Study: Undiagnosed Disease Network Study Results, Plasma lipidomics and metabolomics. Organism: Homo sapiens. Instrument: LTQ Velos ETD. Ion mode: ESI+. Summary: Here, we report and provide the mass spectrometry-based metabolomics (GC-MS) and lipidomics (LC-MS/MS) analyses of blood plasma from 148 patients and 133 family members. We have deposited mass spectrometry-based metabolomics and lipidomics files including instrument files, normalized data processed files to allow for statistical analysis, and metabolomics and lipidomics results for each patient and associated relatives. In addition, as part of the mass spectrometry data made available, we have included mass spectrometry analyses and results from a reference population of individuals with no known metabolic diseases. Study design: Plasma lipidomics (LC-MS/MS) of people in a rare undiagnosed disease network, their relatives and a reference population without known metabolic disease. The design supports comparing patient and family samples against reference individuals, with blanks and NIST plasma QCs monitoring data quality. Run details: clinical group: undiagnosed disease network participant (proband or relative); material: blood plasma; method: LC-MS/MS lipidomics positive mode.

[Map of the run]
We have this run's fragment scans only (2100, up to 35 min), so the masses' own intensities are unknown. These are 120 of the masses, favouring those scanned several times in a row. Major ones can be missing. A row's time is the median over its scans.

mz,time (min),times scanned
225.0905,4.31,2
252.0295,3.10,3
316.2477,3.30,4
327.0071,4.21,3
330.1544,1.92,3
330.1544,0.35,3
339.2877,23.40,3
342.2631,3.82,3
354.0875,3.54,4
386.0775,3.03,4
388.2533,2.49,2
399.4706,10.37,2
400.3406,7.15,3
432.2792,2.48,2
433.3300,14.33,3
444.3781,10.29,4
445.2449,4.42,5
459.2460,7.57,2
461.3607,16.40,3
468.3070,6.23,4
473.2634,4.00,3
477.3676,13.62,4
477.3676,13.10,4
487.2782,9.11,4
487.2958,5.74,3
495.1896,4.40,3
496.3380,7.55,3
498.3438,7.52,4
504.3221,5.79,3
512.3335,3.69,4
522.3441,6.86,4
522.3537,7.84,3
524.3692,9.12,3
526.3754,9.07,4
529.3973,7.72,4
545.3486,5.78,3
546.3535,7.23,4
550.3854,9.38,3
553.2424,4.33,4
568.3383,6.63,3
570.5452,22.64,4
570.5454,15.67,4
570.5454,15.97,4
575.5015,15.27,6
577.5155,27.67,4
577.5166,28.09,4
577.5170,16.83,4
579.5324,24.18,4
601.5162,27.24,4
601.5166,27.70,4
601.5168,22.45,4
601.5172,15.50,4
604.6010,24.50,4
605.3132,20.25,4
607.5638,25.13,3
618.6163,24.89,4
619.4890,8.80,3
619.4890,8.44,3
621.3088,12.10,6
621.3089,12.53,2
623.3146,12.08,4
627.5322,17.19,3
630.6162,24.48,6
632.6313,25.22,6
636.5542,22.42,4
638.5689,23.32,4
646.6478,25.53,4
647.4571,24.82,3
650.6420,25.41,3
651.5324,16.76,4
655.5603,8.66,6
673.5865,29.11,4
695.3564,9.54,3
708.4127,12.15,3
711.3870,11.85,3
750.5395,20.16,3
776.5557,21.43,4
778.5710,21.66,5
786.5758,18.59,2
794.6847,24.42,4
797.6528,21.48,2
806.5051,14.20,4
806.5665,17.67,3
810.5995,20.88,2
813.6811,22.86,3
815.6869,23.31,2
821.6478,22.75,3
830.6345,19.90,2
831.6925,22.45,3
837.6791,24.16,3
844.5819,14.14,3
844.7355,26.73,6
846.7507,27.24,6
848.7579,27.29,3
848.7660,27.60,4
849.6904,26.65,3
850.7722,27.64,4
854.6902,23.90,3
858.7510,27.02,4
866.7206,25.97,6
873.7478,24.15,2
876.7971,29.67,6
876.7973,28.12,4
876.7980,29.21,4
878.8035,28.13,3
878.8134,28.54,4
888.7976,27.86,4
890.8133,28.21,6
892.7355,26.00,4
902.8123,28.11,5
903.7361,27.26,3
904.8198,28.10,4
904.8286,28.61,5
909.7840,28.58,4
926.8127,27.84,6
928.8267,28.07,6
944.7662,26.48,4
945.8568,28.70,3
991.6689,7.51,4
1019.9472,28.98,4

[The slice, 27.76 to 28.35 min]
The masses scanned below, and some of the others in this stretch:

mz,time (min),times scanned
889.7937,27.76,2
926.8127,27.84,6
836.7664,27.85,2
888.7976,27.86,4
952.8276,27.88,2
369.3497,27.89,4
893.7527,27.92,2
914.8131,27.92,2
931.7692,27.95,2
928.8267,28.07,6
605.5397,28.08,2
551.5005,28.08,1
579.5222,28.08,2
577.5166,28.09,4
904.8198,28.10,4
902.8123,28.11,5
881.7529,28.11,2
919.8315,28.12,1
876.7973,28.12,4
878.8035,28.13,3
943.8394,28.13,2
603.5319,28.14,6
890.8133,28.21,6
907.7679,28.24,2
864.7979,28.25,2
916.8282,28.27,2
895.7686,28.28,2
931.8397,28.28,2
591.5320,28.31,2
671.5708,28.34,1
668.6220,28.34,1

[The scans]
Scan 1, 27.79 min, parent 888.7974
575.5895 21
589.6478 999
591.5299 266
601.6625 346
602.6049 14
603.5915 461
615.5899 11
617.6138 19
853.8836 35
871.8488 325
Tentative composition C56H106NO6+.

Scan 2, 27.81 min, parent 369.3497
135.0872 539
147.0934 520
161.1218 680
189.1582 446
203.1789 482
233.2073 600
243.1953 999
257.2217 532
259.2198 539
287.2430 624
Tentative composition C27H45+. This scan alone may not settle the call. Much of the strong signal is not assigned to this ion.

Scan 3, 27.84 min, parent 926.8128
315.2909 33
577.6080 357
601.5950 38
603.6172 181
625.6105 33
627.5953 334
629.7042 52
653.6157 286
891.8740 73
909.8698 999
Tentative composition C59H108NO6+.

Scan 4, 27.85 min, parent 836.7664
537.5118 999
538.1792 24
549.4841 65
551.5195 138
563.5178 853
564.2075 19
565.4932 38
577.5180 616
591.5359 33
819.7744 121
Tentative composition C52H102NO6+. Confidence 0.70.
Fragment ions:
- 577.5180: C37H69O4+

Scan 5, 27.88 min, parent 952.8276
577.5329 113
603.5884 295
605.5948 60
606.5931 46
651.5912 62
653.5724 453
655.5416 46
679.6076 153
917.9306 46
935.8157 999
Tentative composition C61H110NO6+. This scan alone may not settle the call.

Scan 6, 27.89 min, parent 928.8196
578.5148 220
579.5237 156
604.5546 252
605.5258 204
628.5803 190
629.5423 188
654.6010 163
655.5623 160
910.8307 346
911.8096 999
The ion is C59H108NO6+. What was isolated is the M+2 isotope of that ion.

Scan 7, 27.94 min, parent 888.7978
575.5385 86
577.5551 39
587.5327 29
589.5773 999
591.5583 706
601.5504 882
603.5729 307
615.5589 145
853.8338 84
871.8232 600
Tentative composition C56H106NO6+. Confidence 0.70.
Fragment ions:
- 575.5385: C38H71O3+
- 615.5589: C40H73NO3+•

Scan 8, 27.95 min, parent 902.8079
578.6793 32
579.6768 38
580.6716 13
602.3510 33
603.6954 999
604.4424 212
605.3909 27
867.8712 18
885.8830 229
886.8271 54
Tentative composition C57H106NO6+. What was isolated is the M+2 isotope of that ion.

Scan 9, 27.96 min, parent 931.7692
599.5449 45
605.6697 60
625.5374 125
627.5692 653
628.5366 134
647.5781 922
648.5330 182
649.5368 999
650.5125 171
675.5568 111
C59H104NaO6+; most likely C59H104O6 as [M+Na]+. No structure assigned. Confidence 0.90. Class: Glycerolipids. This scan alone may not settle the call.
Fragment ions:
- 648.5330: C40H72O6+•
- 675.5568: C42H75O6+

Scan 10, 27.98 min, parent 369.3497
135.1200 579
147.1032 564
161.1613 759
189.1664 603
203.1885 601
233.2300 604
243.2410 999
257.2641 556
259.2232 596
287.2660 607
Tentative composition C27H45+. This scan alone may not settle the call. Much of the strong signal is not assigned to this ion.

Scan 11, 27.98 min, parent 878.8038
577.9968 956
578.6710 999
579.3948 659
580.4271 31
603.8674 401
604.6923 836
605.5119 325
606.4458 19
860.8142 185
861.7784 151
Tentative composition C55H106NO6+. What was isolated is the M+2 isotope of that ion.

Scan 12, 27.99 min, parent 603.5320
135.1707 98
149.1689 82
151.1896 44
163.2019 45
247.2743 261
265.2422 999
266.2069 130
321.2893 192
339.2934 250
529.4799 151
Tentative composition C39H71O4+. Much of the strong signal is not assigned to this ion.

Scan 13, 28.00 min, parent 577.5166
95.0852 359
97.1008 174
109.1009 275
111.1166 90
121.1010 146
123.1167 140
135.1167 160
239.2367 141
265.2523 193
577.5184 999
The ion is C37H69O4+. Confidence 1.00. Class: Glycerolipids.
Fragment ions:
- 95.0852: C7H11+
- 97.1008: C7H13+
- 109.1009: C8H13+
- 111.1166: C8H15+
- 121.1010: C9H13+
- 123.1167: C9H15+
- 135.1167: C10H15+
- 239.2367: C16H31O+
- 265.2523: C18H33O+
- 577.5184: C37H69O4+ (precursor)

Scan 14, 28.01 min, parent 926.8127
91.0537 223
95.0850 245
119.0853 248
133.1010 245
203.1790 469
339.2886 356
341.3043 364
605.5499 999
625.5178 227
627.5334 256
Lipid: TG 56:5 (C59H104O6, [M+NH4]+).
Fragment ions:
- 91.0537: C7H7+
- 95.0850: C7H11+
- 119.0853: C9H11+
- 133.1010: C10H13+
- 203.1790: C15H23+
- 339.2886: C21H39O3+
- 341.3043: C21H41O3+
- 605.5499: C39H73O4+
- 625.5178: C41H69O4+
- 627.5334: C41H71O4+

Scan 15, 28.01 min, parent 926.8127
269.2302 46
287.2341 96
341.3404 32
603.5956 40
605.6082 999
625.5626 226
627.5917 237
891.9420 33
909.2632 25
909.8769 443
The ion is C59H108NO6+. This scan alone may not settle the call. Confidence 0.90.
Fragment ions:
- 627.5917: C39H79O5+

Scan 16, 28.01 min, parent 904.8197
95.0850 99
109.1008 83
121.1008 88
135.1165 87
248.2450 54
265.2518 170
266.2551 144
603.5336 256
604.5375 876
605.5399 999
The ion is C57H108NO6+. What was isolated is the M+2 isotope of that ion.

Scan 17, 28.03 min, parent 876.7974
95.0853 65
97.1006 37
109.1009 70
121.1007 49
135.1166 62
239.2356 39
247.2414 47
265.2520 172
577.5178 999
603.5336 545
Level 3: TG 52:2 | C55H102O6 | [M+NH4]+. Only the total of carbons and double bonds is known.
Fragment ions:
- 95.0853: C7H11+
- 109.1009: C8H13+
- 121.1007: C9H13+
- 135.1166: C10H15+
- 247.2414: C18H31+
- 265.2520: C18H33O+
- 577.5178: C37H69O4+
- 603.5336: C39H71O4+

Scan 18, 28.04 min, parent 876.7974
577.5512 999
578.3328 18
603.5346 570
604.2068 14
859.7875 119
Tentative composition C55H106NO6+.

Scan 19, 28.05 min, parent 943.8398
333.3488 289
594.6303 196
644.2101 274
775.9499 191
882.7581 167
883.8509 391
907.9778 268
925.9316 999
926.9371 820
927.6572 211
Tentative composition C59H111N2O6+. This ion alone may not settle the call.

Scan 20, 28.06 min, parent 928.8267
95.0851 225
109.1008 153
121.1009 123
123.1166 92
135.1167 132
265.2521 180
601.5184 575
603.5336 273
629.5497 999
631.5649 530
Level 3: TG 56:4 | C59H106O6 | [M+NH4]+.
Fragment ions:
- 95.0851: C7H11+
- 109.1008: C8H13+
- 121.1009: C9H13+
- 123.1166: C9H15+
- 135.1167: C10H15+
- 265.2521: C18H33O+
- 601.5184: C39H69O4+
- 603.5336: C39H71O4+
- 629.5497: C41H73O4+
- 631.5649: C41H75O4+

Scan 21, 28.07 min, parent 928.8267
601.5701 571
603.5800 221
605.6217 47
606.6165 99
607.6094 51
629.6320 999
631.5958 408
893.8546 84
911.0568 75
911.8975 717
The ion is C59H110NO6+. This scan alone may not settle the call.

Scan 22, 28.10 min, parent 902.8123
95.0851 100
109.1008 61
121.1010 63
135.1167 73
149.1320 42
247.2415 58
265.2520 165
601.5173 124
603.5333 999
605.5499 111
Level 3: TG 54:3 | C57H104O6 | [M+NH4]+.
Fragment ions:
- 95.0851: C7H11+
- 109.1008: C8H13+
- 121.1010: C9H13+
- 135.1167: C10H15+
- 149.1320: C11H17+
- 247.2415: C18H31+
- 265.2520: C18H33O+
- 601.5173: C39H69O4+
- 603.5333: C39H71O4+
- 605.5499: C39H73O4+

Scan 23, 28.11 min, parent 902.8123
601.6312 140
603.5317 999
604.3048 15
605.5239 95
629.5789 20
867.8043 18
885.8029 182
triacylglycerol; TG 54:3; C57H104O6; [M+NH4]+. Only the total of carbons and double bonds is known.
Fragment ions:
- 603.5317: C39H71O4+

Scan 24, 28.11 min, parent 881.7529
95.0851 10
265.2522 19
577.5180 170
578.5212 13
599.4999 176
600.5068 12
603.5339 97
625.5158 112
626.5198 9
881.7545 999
Elutes with scan 17, and the two masses fit one molecule, C55H102O6, as [M+NH4]+ there and [M+Na]+ here. The ion is then C55H102NaO6+.
Fragment ions:
- 95.0851: C7H11+
- 265.2522: C18H33O+
- 577.5180: C37H69O4+
- 603.5339: C39H71O4+
- 625.5158: C39H70NaO4+
- 881.7545: C55H102NaO6+ (precursor)

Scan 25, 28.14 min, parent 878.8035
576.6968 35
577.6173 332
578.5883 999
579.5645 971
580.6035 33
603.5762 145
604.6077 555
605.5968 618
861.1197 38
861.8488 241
The ion is C55H106NO6+. What was isolated is the M+2 isotope of that ion.

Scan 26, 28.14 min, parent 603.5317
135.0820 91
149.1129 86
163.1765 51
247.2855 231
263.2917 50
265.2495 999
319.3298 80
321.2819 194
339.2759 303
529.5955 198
The ion is C39H71O4+. This scan alone may not settle the call. Much of the strong signal is not assigned to this ion.

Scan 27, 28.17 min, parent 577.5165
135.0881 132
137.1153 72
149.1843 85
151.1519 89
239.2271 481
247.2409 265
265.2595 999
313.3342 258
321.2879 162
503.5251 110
Tentative composition C37H69O4+.

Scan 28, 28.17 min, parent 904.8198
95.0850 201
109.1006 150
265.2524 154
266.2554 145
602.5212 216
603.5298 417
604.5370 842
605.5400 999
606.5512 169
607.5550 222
The ion is C57H108NO6+. What was isolated is the M+2 isotope of that ion.

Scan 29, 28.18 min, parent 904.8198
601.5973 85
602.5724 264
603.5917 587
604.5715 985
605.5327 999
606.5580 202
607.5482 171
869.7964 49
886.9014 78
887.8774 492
The ion is C57H108NO6+. What was isolated is the M+2 isotope of that ion.

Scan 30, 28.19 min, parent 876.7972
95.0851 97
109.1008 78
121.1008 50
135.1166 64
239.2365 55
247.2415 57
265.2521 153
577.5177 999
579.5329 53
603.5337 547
Lipid: TG 52:2 (C55H102O6, [M+NH4]+).
Fragment ions:
- 95.0851: C7H11+
- 109.1008: C8H13+
- 121.1008: C9H13+
- 135.1166: C10H15+
- 239.2365: C16H31O+
- 247.2415: C18H31+
- 265.2521: C18H33O+
- 577.5177: C37H69O4+
- 579.5329: C37H71O4+
- 603.5337: C39H71O4+

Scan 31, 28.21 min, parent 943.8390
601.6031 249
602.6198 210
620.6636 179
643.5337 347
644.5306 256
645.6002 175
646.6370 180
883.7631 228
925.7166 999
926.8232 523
Tentative composition C59H111N2O6+. This ion alone may not settle the call.

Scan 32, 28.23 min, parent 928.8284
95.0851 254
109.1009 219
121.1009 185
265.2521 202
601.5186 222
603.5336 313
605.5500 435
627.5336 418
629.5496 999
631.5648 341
[M+NH4]+ of TG 56:4, C59H106O6 (rule-based lipid annotation). Sum composition; the individual chains are not resolved.
Fragment ions:
- 95.0851: C7H11+
- 109.1009: C8H13+
- 121.1009: C9H13+
- 265.2521: C18H33O+
- 601.5186: C39H69O4+
- 603.5336: C39H71O4+
- 605.5500: C39H73O4+
- 627.5336: C41H71O4+
- 629.5496: C41H73O4+
- 631.5648: C41H75O4+

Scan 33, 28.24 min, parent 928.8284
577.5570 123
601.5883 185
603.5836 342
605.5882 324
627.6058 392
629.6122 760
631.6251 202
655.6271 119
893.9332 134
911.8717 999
The ion is C59H110NO6+.

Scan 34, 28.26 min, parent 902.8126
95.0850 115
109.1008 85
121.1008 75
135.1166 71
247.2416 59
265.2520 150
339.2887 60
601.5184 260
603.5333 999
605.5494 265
triacylglycerol; TG 54:3; C57H104O6; [M+NH4]+.
Fragment ions:
- 95.0850: C7H11+
- 109.1008: C8H13+
- 121.1008: C9H13+
- 135.1166: C10H15+
- 247.2416: C18H31+
- 265.2520: C18H33O+
- 339.2887: C21H39O3+
- 601.5184: C39H69O4+
- 603.5333: C39H71O4+
- 605.5494: C39H73O4+

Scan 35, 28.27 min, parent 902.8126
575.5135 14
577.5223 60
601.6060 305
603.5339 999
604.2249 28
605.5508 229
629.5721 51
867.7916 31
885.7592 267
Lipid: TG 54:3 (C57H104O6, [M+NH4]+).
Fragment ions:
- 603.5339: C39H71O4+
- 605.5508: C39H73O4+

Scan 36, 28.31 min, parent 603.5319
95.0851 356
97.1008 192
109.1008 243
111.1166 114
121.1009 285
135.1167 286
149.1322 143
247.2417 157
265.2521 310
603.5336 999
The ion is C39H71O4+. Confidence 1.00. Class: Glycerolipids.
Fragment ions:
- 95.0851: C7H11+
- 97.1008: C7H13+
- 109.1008: C8H13+
- 111.1166: C8H15+
- 121.1009: C9H13+
- 135.1167: C10H15+
- 149.1322: C11H17+
- 247.2417: C18H31+
- 265.2521: C18H33O+
- 603.5336: C39H71O4+ (precursor)

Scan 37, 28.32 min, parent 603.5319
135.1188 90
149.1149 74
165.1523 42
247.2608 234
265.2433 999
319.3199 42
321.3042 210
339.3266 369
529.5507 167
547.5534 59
Tentative composition C39H71O4+.

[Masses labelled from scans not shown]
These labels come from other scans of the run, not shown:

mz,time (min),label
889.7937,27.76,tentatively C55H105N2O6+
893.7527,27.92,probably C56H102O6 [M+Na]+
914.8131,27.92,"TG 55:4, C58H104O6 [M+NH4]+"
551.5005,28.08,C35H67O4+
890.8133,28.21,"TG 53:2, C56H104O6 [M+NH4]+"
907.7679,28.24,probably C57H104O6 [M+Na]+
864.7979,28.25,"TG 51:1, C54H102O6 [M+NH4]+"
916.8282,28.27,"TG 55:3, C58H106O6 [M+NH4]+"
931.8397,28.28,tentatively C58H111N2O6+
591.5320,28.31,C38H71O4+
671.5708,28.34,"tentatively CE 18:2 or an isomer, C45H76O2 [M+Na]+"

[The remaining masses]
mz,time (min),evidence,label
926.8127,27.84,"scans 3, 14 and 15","TG 56:5, C59H104O6 [M+NH4]+"
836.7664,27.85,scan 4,tentatively C52H102NO6+
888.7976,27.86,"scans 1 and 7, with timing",probably [M+NH4]+ of the molecule that gives 893.7527 (C56H102O6)
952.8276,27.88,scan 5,tentatively C61H110NO6+
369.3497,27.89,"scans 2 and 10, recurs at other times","tentatively C27H45+ (the spectrum may be mixed) (perhaps background, or a peak's tail)"
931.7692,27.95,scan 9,probably C59H104O6 [M+Na]+
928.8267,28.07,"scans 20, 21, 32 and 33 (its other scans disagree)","TG 56:4, C59H106O6 [M+NH4]+"
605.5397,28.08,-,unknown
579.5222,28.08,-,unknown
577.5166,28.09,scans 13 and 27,C37H69O4+
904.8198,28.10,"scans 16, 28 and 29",perhaps an isotope peak of C57H108NO6+
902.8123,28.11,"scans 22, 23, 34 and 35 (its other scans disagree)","TG 54:3, C57H104O6 [M+NH4]+"
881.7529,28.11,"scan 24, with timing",probably [M+Na]+ of the molecule that gives 876.7973 (TG 52:2)
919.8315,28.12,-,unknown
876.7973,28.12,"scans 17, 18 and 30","TG 52:2, C55H102O6 [M+NH4]+"
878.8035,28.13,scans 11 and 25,perhaps an isotope peak of C55H106NO6+
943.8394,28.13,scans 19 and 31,tentatively C59H111N2O6+
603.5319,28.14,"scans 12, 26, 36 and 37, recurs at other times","tentatively C39H71O4+ (the spectrum may be mixed) (perhaps background, or a peak's tail)"
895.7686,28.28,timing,probably [M+Na]+ of the molecule that gives 890.8133 (TG 53:2)
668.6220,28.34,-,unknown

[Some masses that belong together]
- At 27.92 min, 2 masses probably come from one molecule, C56H102O6: 893.7527 [M+Na]+ and 888.7976 [M+NH4]+.
- At 28.12 min, 2 masses probably come from one molecule, TG 52:2 (C55H102O6): 876.7973 [M+NH4]+ and 881.7529 [M+Na]+.
- At 28.21 min, 2 masses probably come from one molecule, TG 53:2 (C56H104O6): 890.8133 [M+NH4]+ and 895.7686 [M+Na]+.